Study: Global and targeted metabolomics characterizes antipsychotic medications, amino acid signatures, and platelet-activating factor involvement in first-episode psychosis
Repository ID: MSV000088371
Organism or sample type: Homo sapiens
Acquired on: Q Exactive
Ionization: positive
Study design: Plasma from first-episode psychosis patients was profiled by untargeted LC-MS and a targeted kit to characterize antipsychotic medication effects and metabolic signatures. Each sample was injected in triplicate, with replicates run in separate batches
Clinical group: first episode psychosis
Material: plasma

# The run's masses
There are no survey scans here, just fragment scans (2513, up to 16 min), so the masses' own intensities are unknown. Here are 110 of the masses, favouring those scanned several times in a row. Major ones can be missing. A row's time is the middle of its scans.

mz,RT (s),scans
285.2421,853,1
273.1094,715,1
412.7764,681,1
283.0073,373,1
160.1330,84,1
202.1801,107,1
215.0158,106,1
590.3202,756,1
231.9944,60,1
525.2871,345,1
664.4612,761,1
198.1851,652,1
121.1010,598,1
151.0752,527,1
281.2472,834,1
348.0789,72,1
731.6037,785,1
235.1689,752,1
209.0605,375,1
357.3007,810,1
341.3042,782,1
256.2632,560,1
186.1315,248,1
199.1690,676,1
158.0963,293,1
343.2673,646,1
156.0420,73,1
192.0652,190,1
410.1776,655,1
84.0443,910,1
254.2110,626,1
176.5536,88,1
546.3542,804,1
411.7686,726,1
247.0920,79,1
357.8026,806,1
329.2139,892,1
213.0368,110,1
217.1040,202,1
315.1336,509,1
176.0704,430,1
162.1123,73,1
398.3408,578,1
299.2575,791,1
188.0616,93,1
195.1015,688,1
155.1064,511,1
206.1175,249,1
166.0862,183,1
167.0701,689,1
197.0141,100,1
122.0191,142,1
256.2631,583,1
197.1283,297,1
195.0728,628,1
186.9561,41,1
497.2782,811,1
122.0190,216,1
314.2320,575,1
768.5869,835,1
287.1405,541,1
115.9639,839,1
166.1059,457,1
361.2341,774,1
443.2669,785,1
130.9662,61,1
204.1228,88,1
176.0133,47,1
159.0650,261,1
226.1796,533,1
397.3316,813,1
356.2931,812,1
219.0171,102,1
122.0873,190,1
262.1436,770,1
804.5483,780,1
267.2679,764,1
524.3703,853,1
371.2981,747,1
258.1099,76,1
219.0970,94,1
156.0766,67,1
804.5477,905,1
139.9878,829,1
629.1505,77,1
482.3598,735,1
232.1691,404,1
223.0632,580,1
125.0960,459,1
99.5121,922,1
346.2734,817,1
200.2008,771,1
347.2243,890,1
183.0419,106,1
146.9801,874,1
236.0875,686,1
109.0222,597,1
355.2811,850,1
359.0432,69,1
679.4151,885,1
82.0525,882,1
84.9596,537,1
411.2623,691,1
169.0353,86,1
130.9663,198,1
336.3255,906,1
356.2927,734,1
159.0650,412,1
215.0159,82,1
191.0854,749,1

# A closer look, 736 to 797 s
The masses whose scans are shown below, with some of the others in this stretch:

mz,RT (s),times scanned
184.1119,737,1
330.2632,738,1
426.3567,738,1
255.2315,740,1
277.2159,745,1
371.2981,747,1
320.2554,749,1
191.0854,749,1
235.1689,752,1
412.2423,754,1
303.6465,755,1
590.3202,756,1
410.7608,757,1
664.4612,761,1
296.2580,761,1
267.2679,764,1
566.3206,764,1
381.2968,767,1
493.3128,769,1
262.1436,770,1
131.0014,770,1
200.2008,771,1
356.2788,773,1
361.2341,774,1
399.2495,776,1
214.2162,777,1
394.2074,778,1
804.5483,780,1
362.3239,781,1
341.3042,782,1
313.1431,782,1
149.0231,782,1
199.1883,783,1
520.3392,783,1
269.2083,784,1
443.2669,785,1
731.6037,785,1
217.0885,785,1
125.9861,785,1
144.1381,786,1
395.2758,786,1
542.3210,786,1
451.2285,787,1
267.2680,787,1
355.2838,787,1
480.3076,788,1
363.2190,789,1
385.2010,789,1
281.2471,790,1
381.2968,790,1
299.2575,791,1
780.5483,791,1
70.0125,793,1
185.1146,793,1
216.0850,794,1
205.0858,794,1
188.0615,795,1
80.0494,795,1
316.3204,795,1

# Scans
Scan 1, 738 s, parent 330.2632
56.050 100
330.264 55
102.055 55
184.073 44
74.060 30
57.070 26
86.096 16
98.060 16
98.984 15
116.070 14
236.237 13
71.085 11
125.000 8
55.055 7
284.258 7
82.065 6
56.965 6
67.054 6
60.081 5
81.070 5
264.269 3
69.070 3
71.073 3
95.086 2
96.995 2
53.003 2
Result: Fragments with one fitting formula: 116.070 C5H10NO2+, 102.055 C4H8NO2+, 98.060 C5H8NO+, 86.096 C5H12N+, 82.065 C5H8N+, 74.060 C3H8NO+, 71.085 C5H11+, 67.054 C5H7+, 60.081 C3H10N+, 57.070 C4H9+, 56.050 C3H6N+, 55.055 C4H7+.

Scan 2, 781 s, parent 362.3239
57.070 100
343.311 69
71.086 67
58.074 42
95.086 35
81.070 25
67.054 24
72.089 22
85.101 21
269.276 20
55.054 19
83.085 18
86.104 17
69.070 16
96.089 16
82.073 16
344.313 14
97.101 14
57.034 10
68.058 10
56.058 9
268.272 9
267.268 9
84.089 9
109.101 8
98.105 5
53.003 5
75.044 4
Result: Fragments with one fitting formula: 109.101 C8H13+, 97.101 C7H13+, 95.086 C7H11+, 85.101 C6H13+, 83.085 C6H11+, 81.070 C6H9+, 71.086 C5H11+, 69.070 C5H9+, 67.054 C5H7+, 57.070 C4H9+, 57.034 C3H5O+, 55.054 C4H7+.

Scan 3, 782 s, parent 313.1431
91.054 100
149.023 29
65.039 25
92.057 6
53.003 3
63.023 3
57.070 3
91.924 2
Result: Likely Benzyl butyl phthalate, CCCCOC(=O)c1ccccc1C(=O)OCc1ccccc1 or a close isomer (C19H20O4, [M+H]+). Likely class: Benzene and substituted derivatives.
Peaks: 65.039 = C5H5+; 91.054 = C7H7+; 149.023 = C8H5O3+

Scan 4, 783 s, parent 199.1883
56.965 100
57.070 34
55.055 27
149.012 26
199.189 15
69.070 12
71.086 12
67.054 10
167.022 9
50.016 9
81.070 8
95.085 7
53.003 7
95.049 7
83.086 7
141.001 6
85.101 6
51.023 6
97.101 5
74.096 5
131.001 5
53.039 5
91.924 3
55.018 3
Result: Ion formula C12H24NO+; adduct and structure open. The selected precursor is its M+1 isotope peak.

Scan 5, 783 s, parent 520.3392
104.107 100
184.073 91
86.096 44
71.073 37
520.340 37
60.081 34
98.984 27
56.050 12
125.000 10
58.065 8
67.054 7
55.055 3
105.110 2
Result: Level 3: LPC 18:2 | C26H50NO7P | [M+H]+.
Peaks: 56.050 = C3H6N+; 58.065 = C3H8N+; 60.081 = C3H10N+; 67.054 = C5H7+; 86.096 = C5H12N+; 98.984 = H4O4P+; 104.107 = C5H14NO+; 125.000 = C2H6O4P+; 184.073 = C5H15NO4P+; 520.340 = C26H51NO7P+ (precursor)

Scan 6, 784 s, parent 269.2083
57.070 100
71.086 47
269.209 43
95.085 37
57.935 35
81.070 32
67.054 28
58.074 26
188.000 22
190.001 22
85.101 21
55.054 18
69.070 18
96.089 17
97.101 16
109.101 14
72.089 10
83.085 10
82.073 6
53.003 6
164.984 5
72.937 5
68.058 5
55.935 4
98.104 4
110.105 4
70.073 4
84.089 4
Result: Ion C14H30NaO3+, likely [M+Na]+ of C14H30O3; structure open.
Peaks: 55.054 = C4H7+; 57.070 = C4H9+; 67.054 = C5H7+; 69.070 = C5H9+; 71.086 = C5H11+; 81.070 = C6H9+; 83.085 = C6H11+; 85.101 = C6H13+; 95.085 = C7H11+; 97.101 = C7H13+; 109.101 = C8H13+; 269.209 = C14H30NaO3+ (precursor)
Candidates for C14H30O3 [M+Na]+, with the chance of each: 0.07 2-(2-decoxyethoxy)ethanol, CCCCCCCCCCOCCOCCO; 0.04 1-(trioxidanyl)tetradecane, CCCCCCCCCCCCCCOOO; 0.89 none of these

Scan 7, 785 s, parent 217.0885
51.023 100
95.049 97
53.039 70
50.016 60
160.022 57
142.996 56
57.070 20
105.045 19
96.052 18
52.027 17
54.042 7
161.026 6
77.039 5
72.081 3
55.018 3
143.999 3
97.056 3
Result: Formula candidates: C10H17O3S+ 0.20. Fragments with one fitting formula: 95.049 C6H7O+, 57.070 C4H9+, 53.039 C4H5+, 51.023 C4H3+.

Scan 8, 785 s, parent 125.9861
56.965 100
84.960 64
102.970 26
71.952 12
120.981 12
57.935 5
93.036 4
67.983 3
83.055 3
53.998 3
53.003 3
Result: Likely inorganic or metal-containing ion.

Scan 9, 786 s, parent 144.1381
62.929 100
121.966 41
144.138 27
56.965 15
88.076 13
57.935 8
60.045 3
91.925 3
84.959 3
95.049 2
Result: Ion formula C8H18NO+; adduct and structure open. A better scan would help confirm this. Some main peaks are unassigned, so the spectrum may be mixed.

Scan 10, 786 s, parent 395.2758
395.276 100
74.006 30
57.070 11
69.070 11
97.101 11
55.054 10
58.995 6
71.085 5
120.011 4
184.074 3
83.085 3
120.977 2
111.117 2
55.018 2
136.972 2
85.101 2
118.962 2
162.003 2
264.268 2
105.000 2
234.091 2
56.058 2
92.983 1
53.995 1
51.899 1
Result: Ion formula C21H40NaO5+; adduct and structure open. Likely class: Glycerolipids. This ion alone may not settle the call.
Peaks: 55.018 = C3H3O+; 55.054 = C4H7+; 57.070 = C4H9+; 69.070 = C5H9+; 71.085 = C5H11+; 83.085 = C6H11+; 85.101 = C6H13+; 97.101 = C7H13+; 111.117 = C8H15+; 395.276 = C21H40NaO5+ (precursor)

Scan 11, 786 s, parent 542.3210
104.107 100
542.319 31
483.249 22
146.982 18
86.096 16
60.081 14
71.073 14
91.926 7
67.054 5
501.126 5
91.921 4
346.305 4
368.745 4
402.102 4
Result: Elutes with scan 5, and the two masses fit one molecule, C26H50NO7P, as [M+H]+ there and [M+Na]+ here. So this ion is probably C26H50NNaO7P+.
Peaks: 60.081 = C3H10N+; 67.054 = C5H7+; 86.096 = C5H12N+; 104.107 = C5H14NO+; 146.982 = C2H5NaO4P+; 483.249 = C23H41NaO7P+ (loss of C3H9N); 542.319 = C26H50NNaO7P+ (precursor)

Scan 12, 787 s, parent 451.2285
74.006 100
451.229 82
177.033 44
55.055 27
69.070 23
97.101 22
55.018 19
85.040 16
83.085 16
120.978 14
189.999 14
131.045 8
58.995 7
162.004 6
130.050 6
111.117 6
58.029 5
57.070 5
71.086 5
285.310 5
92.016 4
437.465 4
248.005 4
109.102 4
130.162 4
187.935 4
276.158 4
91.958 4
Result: Formula candidates: C20H39N2O5S2+ 0.08. Fragments with one fitting formula: 130.050 C5H8NO3+, 111.117 C8H15+, 97.101 C7H13+, 85.040 C3H5N2O+, 83.085 C6H11+, 69.070 C5H9+, 58.029 C2H4NO+, 55.055 C4H7+, 55.018 C3H3O+.

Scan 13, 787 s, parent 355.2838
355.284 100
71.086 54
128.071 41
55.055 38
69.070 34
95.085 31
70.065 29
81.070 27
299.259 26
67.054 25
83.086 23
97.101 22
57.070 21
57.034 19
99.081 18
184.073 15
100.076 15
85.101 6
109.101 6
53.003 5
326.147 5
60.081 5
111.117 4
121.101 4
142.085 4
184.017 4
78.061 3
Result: Fragments with one fitting formula: 128.071 C6H10NO2+, 121.101 C9H13+, 111.117 C8H15+, 109.101 C8H13+, 100.076 C5H10NO+, 99.081 C6H11O+, 97.101 C7H13+, 95.085 C7H11+, 85.101 C6H13+, 83.086 C6H11+, 81.070 C6H9+, 71.086 C5H11+, 70.065 C4H8N+, 69.070 C5H9+, 67.054 C5H7+, 60.081 C3H10N+, 57.070 C4H9+, 57.034 C3H5O+, 55.055 C4H7+. Often a marker: 70.065 (proline immonium); isomers are possible.

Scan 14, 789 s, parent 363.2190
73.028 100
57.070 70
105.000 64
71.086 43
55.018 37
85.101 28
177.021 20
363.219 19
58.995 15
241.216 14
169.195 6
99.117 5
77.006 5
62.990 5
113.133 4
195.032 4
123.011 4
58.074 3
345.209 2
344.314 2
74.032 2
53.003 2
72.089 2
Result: Ion formula probably C18H35O5S+.
Peaks: 55.018 = C3H3O+; 57.070 = C4H9+; 58.995 = C2H3S+; 62.990 = CH3OS+; 71.086 = C5H11+; 73.028 = C3H5O2+; 77.006 = C2H5OS+; 85.101 = C6H13+; 99.117 = C7H15+; 105.000 = C3H5O2S+; 113.133 = C8H17+; 169.195 = C12H25+; 177.021 = C6H9O4S+; 241.216 = C15H29O2+; 363.219 = C18H35O5S+ (precursor)
Candidates for C18H34O5S [M+H]+, with the chance of each: 0.17 CCCCCCCCCCCCOC(=O)CCS(=O)CCC(=O)O (in silico); 0.83 none of these

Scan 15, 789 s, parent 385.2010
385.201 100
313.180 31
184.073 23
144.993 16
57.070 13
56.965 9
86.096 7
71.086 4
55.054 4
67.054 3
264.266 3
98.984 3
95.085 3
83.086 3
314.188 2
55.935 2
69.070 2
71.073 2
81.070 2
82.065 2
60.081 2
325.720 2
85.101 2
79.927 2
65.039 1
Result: Fragments with one fitting formula: 95.085 C7H11+, 86.096 C5H12N+, 85.101 C6H13+, 83.086 C6H11+, 82.065 C5H8N+, 81.070 C6H9+, 71.086 C5H11+, 69.070 C5H9+, 67.054 C5H7+, 60.081 C3H10N+, 57.070 C4H9+, 55.054 C4H7+.

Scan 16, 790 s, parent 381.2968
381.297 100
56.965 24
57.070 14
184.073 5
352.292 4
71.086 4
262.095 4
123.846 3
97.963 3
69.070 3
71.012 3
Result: Ion formula C21H42NaO4+; adduct and structure open. This ion alone may not settle the call.

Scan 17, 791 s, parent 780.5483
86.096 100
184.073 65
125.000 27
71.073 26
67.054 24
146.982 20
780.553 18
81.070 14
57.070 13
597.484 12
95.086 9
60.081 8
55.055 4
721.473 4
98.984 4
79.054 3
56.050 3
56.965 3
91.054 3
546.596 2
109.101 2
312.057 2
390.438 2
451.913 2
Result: Tentatively the lipid PC 36:5 (C44H78NO8P, [M+H]+).
Peaks: 55.055 = C4H7+; 57.070 = C4H9+; 60.081 = C3H10N+; 67.054 = C5H7+; 81.070 = C6H9+; 86.096 = C5H12N+; 95.086 = C7H11+; 125.000 = C2H6O4P+; 184.073 = C5H15NO4P+; 597.484 = C32H70O7P+; 780.553 = C44H79NO8P+ (precursor)

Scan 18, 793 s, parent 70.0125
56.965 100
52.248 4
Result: Likely inorganic or metal-containing ion. A better scan would help confirm this.

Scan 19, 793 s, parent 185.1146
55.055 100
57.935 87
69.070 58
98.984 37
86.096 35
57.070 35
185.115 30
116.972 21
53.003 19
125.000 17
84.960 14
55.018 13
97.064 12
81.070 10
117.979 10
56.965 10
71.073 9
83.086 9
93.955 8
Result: Fragments with one fitting formula: 57.070 C4H9+.

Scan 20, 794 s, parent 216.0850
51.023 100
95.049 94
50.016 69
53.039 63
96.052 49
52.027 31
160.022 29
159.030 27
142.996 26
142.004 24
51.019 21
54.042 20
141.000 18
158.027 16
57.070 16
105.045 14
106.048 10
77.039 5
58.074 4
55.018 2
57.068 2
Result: Precursor loses C4H8 to 160.022. Fragments with one fitting formula: 105.045 C6H5N2+, 95.049 C6H7O+, 77.039 C6H5+, 57.070 C4H9+, 53.039 C4H5+, 51.023 C4H3+.

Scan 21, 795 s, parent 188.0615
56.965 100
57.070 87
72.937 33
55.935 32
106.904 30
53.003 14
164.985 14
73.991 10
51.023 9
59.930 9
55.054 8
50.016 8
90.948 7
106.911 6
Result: Unassigned.

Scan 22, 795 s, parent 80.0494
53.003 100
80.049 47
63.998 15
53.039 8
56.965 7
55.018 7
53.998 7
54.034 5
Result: Ion formula C5H6N+; adduct and structure open. A better scan would help confirm this. Some main peaks are unassigned, so the spectrum may be mixed.

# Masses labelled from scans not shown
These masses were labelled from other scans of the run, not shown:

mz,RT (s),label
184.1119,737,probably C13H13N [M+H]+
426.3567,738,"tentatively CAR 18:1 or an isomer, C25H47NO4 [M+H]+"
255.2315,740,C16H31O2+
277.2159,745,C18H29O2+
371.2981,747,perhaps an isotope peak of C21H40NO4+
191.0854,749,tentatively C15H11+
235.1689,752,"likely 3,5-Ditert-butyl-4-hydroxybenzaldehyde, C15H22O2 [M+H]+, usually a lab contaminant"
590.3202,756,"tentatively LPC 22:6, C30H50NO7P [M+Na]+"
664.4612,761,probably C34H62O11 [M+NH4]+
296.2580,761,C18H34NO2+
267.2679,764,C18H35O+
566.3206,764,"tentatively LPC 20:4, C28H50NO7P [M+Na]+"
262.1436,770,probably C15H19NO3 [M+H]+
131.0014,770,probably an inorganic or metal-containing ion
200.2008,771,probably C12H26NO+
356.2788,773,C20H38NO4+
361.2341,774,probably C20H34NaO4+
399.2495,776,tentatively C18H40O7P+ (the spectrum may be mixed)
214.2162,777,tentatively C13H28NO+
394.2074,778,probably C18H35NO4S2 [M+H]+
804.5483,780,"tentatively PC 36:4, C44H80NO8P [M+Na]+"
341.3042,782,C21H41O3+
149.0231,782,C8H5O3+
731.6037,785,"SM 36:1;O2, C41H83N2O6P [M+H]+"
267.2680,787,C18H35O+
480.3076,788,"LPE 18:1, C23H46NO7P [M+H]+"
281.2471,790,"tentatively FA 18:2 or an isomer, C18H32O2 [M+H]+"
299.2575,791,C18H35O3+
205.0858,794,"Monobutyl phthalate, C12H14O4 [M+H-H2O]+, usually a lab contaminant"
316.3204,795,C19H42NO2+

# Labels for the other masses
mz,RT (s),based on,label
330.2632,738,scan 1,no label
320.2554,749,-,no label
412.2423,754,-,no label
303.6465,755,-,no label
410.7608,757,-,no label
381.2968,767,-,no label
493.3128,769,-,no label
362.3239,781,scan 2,no label
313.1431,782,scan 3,"likely Benzyl butyl phthalate or an isomer, C19H20O4 [M+H]+, usually a lab contaminant"
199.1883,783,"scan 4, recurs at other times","perhaps an isotope peak of C12H24NO+ (perhaps background, or a peak's tail)"
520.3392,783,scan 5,"LPC 18:2, C26H50NO7P [M+H]+"
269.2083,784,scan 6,probably C14H30O3 [M+Na]+
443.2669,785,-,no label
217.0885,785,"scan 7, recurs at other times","no label (perhaps background, or a peak's tail)"
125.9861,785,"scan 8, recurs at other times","probably an inorganic or metal-containing ion (perhaps background, or a peak's tail)"
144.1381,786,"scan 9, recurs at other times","probably C8H18NO+ (the spectrum may be mixed) (perhaps background, or a peak's tail)"
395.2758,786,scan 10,probably C21H40NaO5+
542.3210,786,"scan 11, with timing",probably [M+Na]+ of the molecule that gives 520.3392 (LPC 18:2)
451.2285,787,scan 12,no label
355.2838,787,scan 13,no label
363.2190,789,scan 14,tentatively C18H35O5S+
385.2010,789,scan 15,no label
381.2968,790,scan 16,probably C21H42NaO4+
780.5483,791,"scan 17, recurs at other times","tentatively PC 36:5, C44H78NO8P [M+H]+ (perhaps background, or a peak's tail)"
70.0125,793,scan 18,probably an inorganic or metal-containing ion
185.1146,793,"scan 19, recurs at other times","no label (perhaps background, or a peak's tail)"
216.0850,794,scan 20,no label
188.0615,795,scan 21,no label
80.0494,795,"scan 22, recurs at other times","probably C5H6N+ (the spectrum may be mixed) (perhaps background, or a peak's tail)"

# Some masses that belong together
- At 783 s, 2 masses probably come from one molecule, LPC 18:2 (C26H50NO7P): 520.3392 [M+H]+ and 542.3210 [M+Na]+.